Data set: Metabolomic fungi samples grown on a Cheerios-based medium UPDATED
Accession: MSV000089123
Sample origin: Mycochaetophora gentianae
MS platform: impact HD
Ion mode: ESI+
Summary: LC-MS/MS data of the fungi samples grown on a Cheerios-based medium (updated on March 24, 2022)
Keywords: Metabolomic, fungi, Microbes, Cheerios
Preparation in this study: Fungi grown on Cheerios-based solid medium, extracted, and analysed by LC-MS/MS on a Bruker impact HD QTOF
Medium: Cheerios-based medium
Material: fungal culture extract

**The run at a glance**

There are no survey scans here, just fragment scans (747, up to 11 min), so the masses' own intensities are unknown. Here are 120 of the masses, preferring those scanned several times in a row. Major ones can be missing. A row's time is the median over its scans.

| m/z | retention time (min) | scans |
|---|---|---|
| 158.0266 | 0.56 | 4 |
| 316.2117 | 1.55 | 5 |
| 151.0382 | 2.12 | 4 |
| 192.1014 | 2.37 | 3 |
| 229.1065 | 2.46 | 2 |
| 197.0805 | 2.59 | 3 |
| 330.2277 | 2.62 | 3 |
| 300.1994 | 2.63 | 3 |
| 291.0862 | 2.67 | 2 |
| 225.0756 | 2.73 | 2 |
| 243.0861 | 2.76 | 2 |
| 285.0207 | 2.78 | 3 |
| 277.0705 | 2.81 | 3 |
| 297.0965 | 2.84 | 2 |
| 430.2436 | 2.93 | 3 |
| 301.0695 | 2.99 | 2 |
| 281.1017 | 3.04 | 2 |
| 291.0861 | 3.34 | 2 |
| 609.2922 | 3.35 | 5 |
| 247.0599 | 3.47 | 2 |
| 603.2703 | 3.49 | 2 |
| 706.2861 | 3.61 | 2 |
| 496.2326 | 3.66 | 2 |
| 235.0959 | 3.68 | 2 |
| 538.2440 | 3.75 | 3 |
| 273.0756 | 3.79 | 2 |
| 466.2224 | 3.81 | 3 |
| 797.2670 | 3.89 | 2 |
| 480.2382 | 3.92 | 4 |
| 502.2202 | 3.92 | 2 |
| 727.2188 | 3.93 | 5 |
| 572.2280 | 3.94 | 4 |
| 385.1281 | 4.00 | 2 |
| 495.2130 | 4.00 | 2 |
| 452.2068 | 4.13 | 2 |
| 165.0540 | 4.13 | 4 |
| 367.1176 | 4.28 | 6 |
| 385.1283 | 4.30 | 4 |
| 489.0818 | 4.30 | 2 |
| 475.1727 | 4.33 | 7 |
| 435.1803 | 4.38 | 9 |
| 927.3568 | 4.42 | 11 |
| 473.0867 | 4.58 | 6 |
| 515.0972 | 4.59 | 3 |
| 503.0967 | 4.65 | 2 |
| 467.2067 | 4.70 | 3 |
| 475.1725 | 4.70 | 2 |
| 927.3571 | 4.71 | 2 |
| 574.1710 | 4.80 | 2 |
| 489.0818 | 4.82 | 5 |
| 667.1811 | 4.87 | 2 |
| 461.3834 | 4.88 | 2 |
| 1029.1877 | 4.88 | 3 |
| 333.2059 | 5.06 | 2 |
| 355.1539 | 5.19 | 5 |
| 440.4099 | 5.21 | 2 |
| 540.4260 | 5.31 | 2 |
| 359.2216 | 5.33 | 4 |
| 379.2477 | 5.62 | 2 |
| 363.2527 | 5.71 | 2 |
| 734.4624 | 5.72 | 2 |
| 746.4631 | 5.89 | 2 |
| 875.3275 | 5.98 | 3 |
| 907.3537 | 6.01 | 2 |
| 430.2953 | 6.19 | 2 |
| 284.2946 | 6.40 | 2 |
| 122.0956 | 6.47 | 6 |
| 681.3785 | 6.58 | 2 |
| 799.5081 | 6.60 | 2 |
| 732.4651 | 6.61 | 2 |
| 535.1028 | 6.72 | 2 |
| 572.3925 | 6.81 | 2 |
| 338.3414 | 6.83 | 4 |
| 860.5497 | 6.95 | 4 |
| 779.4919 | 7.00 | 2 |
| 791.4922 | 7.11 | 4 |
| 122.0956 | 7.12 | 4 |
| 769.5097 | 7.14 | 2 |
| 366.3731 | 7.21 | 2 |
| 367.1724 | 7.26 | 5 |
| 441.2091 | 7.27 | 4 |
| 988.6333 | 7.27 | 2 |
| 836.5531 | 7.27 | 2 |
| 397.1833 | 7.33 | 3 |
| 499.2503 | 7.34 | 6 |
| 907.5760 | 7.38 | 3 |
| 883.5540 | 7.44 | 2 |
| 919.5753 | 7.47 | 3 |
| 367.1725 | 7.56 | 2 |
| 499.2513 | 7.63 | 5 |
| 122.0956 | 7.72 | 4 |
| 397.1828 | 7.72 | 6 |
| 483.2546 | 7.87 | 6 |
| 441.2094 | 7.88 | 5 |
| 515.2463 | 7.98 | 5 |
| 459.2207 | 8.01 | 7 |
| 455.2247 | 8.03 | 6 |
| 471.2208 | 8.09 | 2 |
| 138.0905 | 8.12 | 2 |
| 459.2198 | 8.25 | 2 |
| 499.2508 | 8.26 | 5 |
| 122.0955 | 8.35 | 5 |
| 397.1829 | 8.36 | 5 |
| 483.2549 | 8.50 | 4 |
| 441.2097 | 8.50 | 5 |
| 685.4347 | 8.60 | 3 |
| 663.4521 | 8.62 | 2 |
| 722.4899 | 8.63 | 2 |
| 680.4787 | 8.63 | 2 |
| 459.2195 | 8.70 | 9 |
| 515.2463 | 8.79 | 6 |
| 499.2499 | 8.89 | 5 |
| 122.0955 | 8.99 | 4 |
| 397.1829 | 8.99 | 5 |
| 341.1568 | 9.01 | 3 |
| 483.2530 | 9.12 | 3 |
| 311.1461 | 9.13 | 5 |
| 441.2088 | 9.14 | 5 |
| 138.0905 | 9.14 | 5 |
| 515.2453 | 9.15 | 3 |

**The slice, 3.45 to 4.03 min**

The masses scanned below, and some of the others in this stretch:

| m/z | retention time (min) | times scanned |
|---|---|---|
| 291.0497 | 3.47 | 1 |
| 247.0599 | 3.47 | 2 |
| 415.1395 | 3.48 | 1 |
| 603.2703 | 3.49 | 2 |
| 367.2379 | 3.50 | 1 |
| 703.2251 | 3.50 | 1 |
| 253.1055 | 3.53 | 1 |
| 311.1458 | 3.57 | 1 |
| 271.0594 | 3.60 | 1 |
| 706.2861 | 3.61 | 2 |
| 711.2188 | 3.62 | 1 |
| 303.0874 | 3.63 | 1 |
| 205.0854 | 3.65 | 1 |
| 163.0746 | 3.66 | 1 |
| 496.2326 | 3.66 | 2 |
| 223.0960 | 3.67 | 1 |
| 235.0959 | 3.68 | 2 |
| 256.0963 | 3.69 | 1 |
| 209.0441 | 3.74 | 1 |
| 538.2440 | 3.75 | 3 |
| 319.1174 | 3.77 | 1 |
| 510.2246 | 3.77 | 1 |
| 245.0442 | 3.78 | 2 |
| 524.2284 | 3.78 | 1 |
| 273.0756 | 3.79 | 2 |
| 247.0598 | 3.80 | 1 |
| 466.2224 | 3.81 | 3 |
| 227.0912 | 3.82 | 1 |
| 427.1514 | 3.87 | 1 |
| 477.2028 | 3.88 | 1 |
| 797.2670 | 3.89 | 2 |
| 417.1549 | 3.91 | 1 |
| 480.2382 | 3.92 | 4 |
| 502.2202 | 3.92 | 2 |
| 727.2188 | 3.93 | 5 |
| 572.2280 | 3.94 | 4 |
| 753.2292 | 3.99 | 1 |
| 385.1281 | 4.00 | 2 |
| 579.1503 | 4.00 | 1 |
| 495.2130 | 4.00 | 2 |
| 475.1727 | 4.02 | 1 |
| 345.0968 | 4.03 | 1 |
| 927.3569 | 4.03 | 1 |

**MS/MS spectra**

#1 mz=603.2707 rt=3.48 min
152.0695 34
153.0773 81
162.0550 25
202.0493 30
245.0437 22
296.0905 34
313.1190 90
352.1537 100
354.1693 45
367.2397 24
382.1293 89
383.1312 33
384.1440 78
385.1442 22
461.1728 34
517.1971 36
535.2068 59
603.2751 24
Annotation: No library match. No formula scored well. Precursor loses C5H8 to 535.2068.

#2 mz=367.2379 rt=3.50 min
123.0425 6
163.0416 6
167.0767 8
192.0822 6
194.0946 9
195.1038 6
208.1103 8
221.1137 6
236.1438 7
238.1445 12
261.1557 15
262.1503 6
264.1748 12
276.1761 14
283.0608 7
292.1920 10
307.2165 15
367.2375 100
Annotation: Tentatively Fumigaclavine C, C=CC(C)(C)c1[nH]c2cccc3c2c1CC1C3C(OC(C)=O)C(C)CN1C or a related isomer (C23H30N2O2, [M+H]+).

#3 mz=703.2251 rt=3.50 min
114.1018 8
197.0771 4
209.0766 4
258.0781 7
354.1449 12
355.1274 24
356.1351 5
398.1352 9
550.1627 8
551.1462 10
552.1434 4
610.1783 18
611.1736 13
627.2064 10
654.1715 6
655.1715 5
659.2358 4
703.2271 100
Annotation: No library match. Ranked ion formulas (unconfirmed): C39H30F3N6O4+, score 0.68. Top candidate: [M+H]+ of C39H29F3N6O4. Assuming C39H30F3N6O4+: assigned product ions: 659.2358 C38H30F3N6O2+, 654.1715 C38H23F3N5O3+, 114.1018 C5H12N3+. Precursor loses CO2 to 659.2358.

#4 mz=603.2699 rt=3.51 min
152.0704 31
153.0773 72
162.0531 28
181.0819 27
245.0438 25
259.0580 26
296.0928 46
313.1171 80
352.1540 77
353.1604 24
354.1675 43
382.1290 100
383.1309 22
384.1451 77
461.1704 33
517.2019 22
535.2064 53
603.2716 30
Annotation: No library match. No formula scored well. Precursor loses C5H8 to 535.2064. Small ions: 152.0704 C8H10NO2+.

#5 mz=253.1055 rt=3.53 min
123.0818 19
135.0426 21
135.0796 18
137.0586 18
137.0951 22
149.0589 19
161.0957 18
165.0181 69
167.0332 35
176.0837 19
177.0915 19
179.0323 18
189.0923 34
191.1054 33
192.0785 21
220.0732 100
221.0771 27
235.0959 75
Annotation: Best ion formula, uncertain: C13H17O5+. This ion alone may not settle the call.
Annotated peaks:
235.0959 C13H15O4+ (loss of H2O)
220.0732 C12H12O4+•
191.1054 C12H15O2+ (loss of CH2O3)
179.0323 C9H7O4+ (loss of C4H10O)
167.0332 C8H7O4+ (loss of C5H10O)
165.0181 C8H5O4+ (loss of C5H12O)
161.0957 C11H13O+ (loss of C2H4O4)
149.0589 C9H9O2+ (loss of C4H8O3)
137.0951 C9H13O+ (loss of C4H4O4)
137.0586 C8H9O2+ (loss of C5H8O3)
135.0796 C9H11O+ (loss of C4H6O4)

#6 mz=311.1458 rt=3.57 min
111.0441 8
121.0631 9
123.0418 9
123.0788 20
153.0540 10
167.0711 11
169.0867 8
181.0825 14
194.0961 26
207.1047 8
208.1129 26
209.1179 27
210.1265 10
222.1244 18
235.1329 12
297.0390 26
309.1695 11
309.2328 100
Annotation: Best ion formula, uncertain: C14H24NaO6+. This spectrum alone may not be enough to confirm it. Some main peaks are unassigned, so the spectrum may be mixed.

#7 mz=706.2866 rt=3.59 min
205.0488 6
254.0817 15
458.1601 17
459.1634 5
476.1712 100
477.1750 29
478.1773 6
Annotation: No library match. No formula scored well.

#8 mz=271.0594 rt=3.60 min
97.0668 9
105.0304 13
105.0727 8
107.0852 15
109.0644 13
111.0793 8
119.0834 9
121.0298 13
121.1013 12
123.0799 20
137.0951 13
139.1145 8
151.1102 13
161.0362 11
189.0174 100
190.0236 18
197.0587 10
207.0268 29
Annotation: Best ion formula, uncertain: C15H11O5+.

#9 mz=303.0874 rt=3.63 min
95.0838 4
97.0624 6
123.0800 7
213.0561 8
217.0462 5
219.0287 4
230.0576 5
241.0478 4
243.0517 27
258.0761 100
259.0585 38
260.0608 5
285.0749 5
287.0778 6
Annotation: Best ion formula, uncertain: C16H15O6+. This scan alone may not settle the call. Some main peaks are unassigned, so the spectrum may be mixed.

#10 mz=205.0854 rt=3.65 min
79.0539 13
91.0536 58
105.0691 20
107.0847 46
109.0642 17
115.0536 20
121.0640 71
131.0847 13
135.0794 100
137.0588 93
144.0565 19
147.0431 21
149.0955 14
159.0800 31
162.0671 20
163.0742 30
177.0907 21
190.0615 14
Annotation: The ion is C12H13O3+.
Annotated peaks:
190.0615 C11H10O3+•
177.0907 C11H13O2+ (loss of CO)
163.0742 C10H11O2+ (loss of C2H2O)
162.0671 C10H10O2+•
159.0800 C11H11O+ (loss of CH2O2)
149.0955 C10H13O+ (loss of C2O2)
147.0431 C9H7O2+ (loss of C3H6O)
144.0565 C10H8O+•
137.0588 C8H9O2+ (loss of C4H4O)
135.0794 C9H11O+ (loss of C3H2O2)
131.0847 C10H11+ (loss of C2H2O3)
121.0640 C8H9O+ (loss of C4H4O2)
115.0536 C9H7+ (loss of C3H6O3)
109.0642 C7H9O+ (loss of C5H4O2)
107.0847 C8H11+ (loss of C4H2O3)
105.0691 C8H9+ (loss of C4H4O3)
91.0536 C7H7+ (loss of C5H6O3)
79.0539 C6H7+ (loss of C6H6O3)

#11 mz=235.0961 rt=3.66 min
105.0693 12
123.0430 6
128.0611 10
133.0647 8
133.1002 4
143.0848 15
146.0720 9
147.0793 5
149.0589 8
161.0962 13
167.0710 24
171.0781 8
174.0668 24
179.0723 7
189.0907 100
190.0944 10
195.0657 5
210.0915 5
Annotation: The ion is C13H15O4+.
Annotated peaks:
189.0907 C12H13O2+ (loss of CH2O2)
174.0668 C11H10O2+•
161.0962 C11H13O+ (loss of C2H2O3)
149.0589 C9H9O2+ (loss of C4H6O2)
147.0793 C10H11O+ (loss of C3H4O3)
143.0848 C11H11+ (loss of C2H4O4)
133.1002 C10H13+ (loss of C3H2O4)
133.0647 C9H9O+ (loss of C4H6O3)
105.0693 C8H9+ (loss of C5H6O4)

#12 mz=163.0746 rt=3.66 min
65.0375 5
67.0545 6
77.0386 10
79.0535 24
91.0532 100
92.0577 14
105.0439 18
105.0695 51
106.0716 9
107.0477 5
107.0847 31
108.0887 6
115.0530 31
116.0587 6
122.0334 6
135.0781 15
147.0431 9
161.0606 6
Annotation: The ion is C10H11O2+. May be an in-source fragment.
Annotated peaks:
147.0431 C9H7O2+ (loss of CH4)
115.0530 C9H7+ (loss of CH4O2)
107.0847 C8H11+ (loss of C2O2)
105.0695 C8H9+ (loss of C2H2O2)
91.0532 C7H7+ (loss of C3H4O2)
79.0535 C6H7+ (loss of C4H4O2)
77.0386 C6H5+ (loss of C4H6O2)
67.0545 C5H7+ (loss of C5H4O2)
65.0375 C5H5+ (loss of C5H6O2)

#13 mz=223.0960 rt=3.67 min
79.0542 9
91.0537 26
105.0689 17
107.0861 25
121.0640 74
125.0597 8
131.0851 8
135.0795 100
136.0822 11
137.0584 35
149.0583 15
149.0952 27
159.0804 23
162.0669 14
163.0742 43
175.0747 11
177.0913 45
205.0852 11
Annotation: The ion is C12H15O4+.
Annotated peaks:
205.0852 C12H13O3+ (loss of H2O)
177.0913 C11H13O2+ (loss of CH2O2)
175.0747 C11H11O2+ (loss of CH4O2)
163.0742 C10H11O2+ (loss of C2H4O2)
162.0669 C10H10O2+•
159.0804 C11H11O+ (loss of CH2O2 + H2O)
149.0952 C10H13O+ (loss of C2H2O3)
149.0583 C9H9O2+ (loss of C3H6O2)
137.0584 C8H9O2+ (loss of C4H6O2)
135.0795 C9H11O+ (loss of C3H4O3)
131.0851 C10H11+ (loss of C2H4O4)
125.0597 C7H9O2+ (loss of C5H6O2)
121.0640 C8H9O+ (loss of C4H6O3)
107.0861 C8H11+ (loss of C4H4O4)
105.0689 C8H9+ (loss of C4H6O4)
91.0537 C7H7+ (loss of C5H8O4)
79.0542 C6H7+ (loss of C6H8O4)

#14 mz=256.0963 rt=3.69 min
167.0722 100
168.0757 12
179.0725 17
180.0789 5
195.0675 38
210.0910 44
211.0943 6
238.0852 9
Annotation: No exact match. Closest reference: Cridanimod, O=C(O)Cn1c2ccccc2c(=O)c2ccccc21 ([M+H]+ 254.0812), shifted by +2.0157 (+H2). Likely C15H13NO3, observed as [M+H]+. Treat the relationship as a lead only.
Annotated peaks:
238.0852 C15H12NO2+ (loss of H2O)
210.0910 C14H12NO+ (loss of CH2O2)
195.0675 C13H9NO+•
179.0725 C13H9N+•
167.0722 C12H9N+•

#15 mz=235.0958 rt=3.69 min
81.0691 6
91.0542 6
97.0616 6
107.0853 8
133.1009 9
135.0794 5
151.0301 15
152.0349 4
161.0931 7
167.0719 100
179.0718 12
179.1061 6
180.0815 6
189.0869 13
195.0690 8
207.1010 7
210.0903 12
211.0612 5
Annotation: The ion is C13H15O4+. This scan alone may not settle the call.

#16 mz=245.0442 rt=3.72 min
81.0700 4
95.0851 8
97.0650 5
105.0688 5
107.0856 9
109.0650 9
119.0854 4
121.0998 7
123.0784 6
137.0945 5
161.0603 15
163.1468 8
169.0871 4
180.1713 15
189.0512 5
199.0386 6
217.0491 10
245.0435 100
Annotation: Best ion formula, uncertain: C13H9O5+.

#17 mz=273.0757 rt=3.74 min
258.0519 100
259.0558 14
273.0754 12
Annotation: Ion C15H13O5+, likely [M+H]+ of C15H12O5; structure open. Class: Naphthopyrans.
Annotated peaks:
273.0754 C15H13O5+ (precursor)
258.0519 C14H10O5+•
Structure candidates for C15H12O5 [M+H]+, most likely first:
COc1cc(O)cc2cc3oc(C)cc(=O)c3c(O)c12 7%
Rubrofusarin, COc1cc(O)c2c(O)c3c(=O)cc(C)oc3cc2c1 5%
2-acetyl-4-methoxy-7-methylfuro[3,2-g]chromen-5-one, COc1c2cc(C(C)=O)oc2cc2oc(C)cc(=O)c12 4%
none of these 84%

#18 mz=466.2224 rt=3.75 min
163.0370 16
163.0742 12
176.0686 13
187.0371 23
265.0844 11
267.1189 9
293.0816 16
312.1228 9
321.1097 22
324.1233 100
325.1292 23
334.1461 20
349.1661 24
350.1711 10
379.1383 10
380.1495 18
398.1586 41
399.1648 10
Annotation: Ion C27H32NO6+, likely [M+H]+ of C27H31NO6; structure open. This scan alone may not settle the call.
Annotated peaks:
398.1586 C22H24NO6+ (loss of C5H8)
380.1495 C22H22NO5+ (loss of C5H10O)
349.1661 C22H23NO3+•
324.1233 C19H18NO4+ (loss of C8H14O2)
321.1097 C20H17O4+ (loss of C7H15NO2)
312.1228 C18H18NO4+ (loss of C9H14O2)
265.0844 C17H13O3+
163.0742 C10H11O2+

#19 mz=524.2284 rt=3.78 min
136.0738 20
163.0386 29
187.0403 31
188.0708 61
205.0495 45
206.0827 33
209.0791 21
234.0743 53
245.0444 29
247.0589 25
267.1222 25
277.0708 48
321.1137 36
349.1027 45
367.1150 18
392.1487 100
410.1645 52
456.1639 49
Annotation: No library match. No formula scored well. Precursor loses C5H8 to 456.1639.

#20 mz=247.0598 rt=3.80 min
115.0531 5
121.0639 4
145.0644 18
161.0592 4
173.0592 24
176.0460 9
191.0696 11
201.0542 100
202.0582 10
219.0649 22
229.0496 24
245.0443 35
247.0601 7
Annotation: The ion is C13H11O5+.
Annotated peaks:
247.0601 C13H11O5+ (precursor)
229.0496 C13H9O4+ (loss of H2O)
219.0649 C12H11O4+ (loss of CO)
201.0542 C12H9O3+ (loss of CH2O2)
191.0696 C11H11O3+ (loss of C2O2)
173.0592 C11H9O2+ (loss of C2H2O3)
161.0592 C10H9O2+ (loss of C3H2O3)
145.0644 C10H9O+ (loss of C3H2O4)
115.0531 C9H7+ (loss of C4H4O5)

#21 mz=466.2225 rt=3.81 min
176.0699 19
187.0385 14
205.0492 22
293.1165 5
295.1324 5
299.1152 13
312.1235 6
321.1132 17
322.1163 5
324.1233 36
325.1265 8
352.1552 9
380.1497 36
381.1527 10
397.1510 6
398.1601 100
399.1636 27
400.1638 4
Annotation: Ion C27H32NO6+, likely [M+H]+ of C27H31NO6; structure open.
Annotated peaks:
398.1601 C22H24NO6+ (loss of C5H8)
380.1497 C22H22NO5+ (loss of C5H10O)
324.1233 C19H18NO4+ (loss of C8H14O2)
312.1235 C18H18NO4+ (loss of C9H14O2)
299.1152 C17H17NO4+•
295.1324 C19H19O3+ (loss of C8H13NO3)
293.1165 C19H17O3+ (loss of C8H15NO3)
205.0492 C11H9O4+
187.0385 C11H7O3+
176.0699 C10H10NO2+

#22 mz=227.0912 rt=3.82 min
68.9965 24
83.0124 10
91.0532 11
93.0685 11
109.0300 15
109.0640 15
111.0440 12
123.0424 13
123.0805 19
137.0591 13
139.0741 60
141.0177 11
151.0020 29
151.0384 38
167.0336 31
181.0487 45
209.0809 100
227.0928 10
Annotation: Ion C11H15O5+, likely [M+H]+ of C11H14O5; structure open.
Annotated peaks:
227.0928 C11H15O5+ (precursor)
209.0809 C11H13O4+ (loss of H2O)
181.0487 C9H9O4+ (loss of C2H6O)
167.0336 C8H7O4+ (loss of C3H8O)
151.0384 C8H7O3+ (loss of C3H8O2)
141.0177 C6H5O4+ (loss of C5H10O)
139.0741 C8H11O2+ (loss of C3H4O3)
137.0591 C8H9O2+ (loss of C3H6O3)
111.0440 C6H7O2+ (loss of C5H8O3)
109.0640 C7H9O+ (loss of C4H6O4)
91.0532 C7H7+ (loss of C4H8O5)
83.0124 C4H3O2+ (loss of C7H12O3)
68.9965 C3HO2+ (loss of C8H14O3)

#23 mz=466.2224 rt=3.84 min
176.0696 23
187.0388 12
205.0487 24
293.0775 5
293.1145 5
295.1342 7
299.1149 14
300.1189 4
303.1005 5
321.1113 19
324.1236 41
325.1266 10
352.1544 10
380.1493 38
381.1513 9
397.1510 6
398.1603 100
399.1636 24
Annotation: Ion C27H32NO6+, likely [M+H]+ of C27H31NO6; structure open.
Annotated peaks:
398.1603 C22H24NO6+ (loss of C5H8)
380.1493 C22H22NO5+ (loss of C5H10O)
352.1544 C21H22NO4+ (loss of C6H10O2)
321.1113 C20H17O4+ (loss of C7H15NO2)
303.1005 C20H15O3+ (loss of C7H17NO3)
299.1149 C17H17NO4+•
205.0487 C11H9O4+
187.0388 C11H7O3+
176.0696 C10H10NO2+

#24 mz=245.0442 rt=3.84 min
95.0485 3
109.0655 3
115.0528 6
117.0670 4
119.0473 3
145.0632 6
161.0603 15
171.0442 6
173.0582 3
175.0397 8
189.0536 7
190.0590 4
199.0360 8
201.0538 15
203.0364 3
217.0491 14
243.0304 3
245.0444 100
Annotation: Best ion formula, uncertain: C13H9O5+. This scan alone may not settle the call.

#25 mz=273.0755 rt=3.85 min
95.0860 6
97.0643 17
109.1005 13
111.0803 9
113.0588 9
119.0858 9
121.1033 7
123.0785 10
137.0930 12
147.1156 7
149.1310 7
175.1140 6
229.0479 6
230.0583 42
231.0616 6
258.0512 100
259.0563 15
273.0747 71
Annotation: Ion C15H13O5+, likely [M+H]+ of C15H12O5; structure open.

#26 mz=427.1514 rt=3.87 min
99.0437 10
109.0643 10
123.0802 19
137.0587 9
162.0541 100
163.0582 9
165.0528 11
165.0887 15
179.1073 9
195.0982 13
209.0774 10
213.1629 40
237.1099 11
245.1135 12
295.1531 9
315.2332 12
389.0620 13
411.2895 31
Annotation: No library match. No formula scored well. Small ions: 109.0643 C7H9O+, 99.0437 C5H7O2+.

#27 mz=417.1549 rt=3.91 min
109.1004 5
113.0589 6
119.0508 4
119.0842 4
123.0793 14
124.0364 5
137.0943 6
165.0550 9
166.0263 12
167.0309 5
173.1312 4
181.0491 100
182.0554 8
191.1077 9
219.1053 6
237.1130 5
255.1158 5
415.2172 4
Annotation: Ion C22H25O8+, likely [M+H]+ of C22H24O8; structure open.
Annotated peaks:
255.1158 C20H15+
181.0491 C9H9O4+
173.1312 C13H17+
166.0263 C8H6O4+•
165.0550 C9H9O3+
119.0842 C9H11+
113.0589 C6H9O2+
109.1004 C8H13+
Structure candidates for C22H24O8 [M+H]+, most likely first:
CC=CC1=CC2=C(CO1)C(=O)C(C)(O)C(OC(=O)c1c(O)cc(OC)c(O)c1C)C2 20%
Comazaphilone E, CC=CC1=CC2=C(CO1)C(=O)C(C)(O)C(OC(=O)c1c(C)cc(O)c(O)c1OC)C2 9%
Comazaphilone C, CC=CC1=CC2=C(CO1)C(=O)C(C)(OC(=O)c1c(C)cc(O)c(O)c1OC)C(O)C2 4%
none of these 67%

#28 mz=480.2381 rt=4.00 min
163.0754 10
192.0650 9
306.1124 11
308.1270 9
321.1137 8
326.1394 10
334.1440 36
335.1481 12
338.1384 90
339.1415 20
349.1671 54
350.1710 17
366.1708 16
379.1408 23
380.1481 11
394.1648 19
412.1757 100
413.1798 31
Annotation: Best ion formula, uncertain: C28H34NO6+.
Annotated peaks:
412.1757 C23H26NO6+ (loss of C5H8)
394.1648 C23H24NO5+ (loss of C5H10O)
380.1481 C22H22NO5+ (loss of C6H12O)
379.1408 C22H21NO5+•
349.1671 C22H23NO3+•
338.1384 C20H20NO4+ (loss of C8H14O2)
334.1440 C21H20NO3+ (loss of C7H14O3)
308.1270 C19H18NO3+ (loss of C9H16O3)
306.1124 C19H16NO3+ (loss of C9H18O3)
192.0650 C10H10NO3+
163.0754 C10H11O2+

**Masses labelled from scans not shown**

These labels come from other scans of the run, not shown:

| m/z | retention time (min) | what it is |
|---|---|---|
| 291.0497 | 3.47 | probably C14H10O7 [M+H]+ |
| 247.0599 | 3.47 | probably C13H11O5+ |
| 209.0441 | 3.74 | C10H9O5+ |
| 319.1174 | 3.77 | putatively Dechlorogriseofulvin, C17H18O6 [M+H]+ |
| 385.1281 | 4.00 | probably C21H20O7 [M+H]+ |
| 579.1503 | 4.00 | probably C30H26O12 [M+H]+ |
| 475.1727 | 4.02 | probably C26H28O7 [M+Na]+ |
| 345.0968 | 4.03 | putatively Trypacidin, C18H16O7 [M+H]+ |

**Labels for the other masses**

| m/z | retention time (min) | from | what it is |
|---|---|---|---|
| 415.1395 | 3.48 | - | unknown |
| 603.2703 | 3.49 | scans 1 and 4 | unknown |
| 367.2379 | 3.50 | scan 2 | tentatively Fumigaclavine C or an isomer, C23H30N2O2 [M+H]+ |
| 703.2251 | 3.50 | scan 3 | unknown |
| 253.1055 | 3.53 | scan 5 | tentatively C13H17O5+ |
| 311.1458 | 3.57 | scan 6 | tentatively C14H24NaO6+ (the spectrum may be mixed) |
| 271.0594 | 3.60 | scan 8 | tentatively C15H11O5+ |
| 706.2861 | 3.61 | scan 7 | unknown |
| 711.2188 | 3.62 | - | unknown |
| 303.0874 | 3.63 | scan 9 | tentatively C16H15O6+ (the spectrum may be mixed) |
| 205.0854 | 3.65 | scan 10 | C12H13O3+ |
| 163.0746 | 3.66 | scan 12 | probably C10H11O2+ |
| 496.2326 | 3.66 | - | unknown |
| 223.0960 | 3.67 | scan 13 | C12H15O4+ |
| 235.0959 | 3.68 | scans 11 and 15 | C13H15O4+ |
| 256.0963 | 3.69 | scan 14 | probably C15H13NO3 [M+H]+ |
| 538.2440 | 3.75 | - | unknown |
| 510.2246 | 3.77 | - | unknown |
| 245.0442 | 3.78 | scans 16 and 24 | tentatively C13H9O5+ |
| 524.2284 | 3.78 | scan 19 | unknown |
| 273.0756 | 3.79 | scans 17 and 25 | probably C15H12O5 [M+H]+ |
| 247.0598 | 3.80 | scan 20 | C13H11O5+ |
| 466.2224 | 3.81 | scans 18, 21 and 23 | probably C27H31NO6 [M+H]+ |
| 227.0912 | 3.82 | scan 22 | probably C11H14O5 [M+H]+ |
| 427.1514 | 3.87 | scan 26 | unknown |
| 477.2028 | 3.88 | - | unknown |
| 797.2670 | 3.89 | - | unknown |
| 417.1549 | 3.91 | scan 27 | probably C22H24O8 [M+H]+ |
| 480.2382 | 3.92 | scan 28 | tentatively C28H34NO6+ |
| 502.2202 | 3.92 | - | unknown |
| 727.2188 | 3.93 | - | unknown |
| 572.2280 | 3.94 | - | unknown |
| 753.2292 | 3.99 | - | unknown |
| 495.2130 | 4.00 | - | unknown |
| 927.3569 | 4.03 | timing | probably [2M+Na]+ of the molecule that gives 475.1727 (C26H28O7) |

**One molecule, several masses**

- At 4.02 min, 2 masses probably come from one molecule, C26H28O7: 475.1727 [M+Na]+ and 927.3569 [2M+Na]+.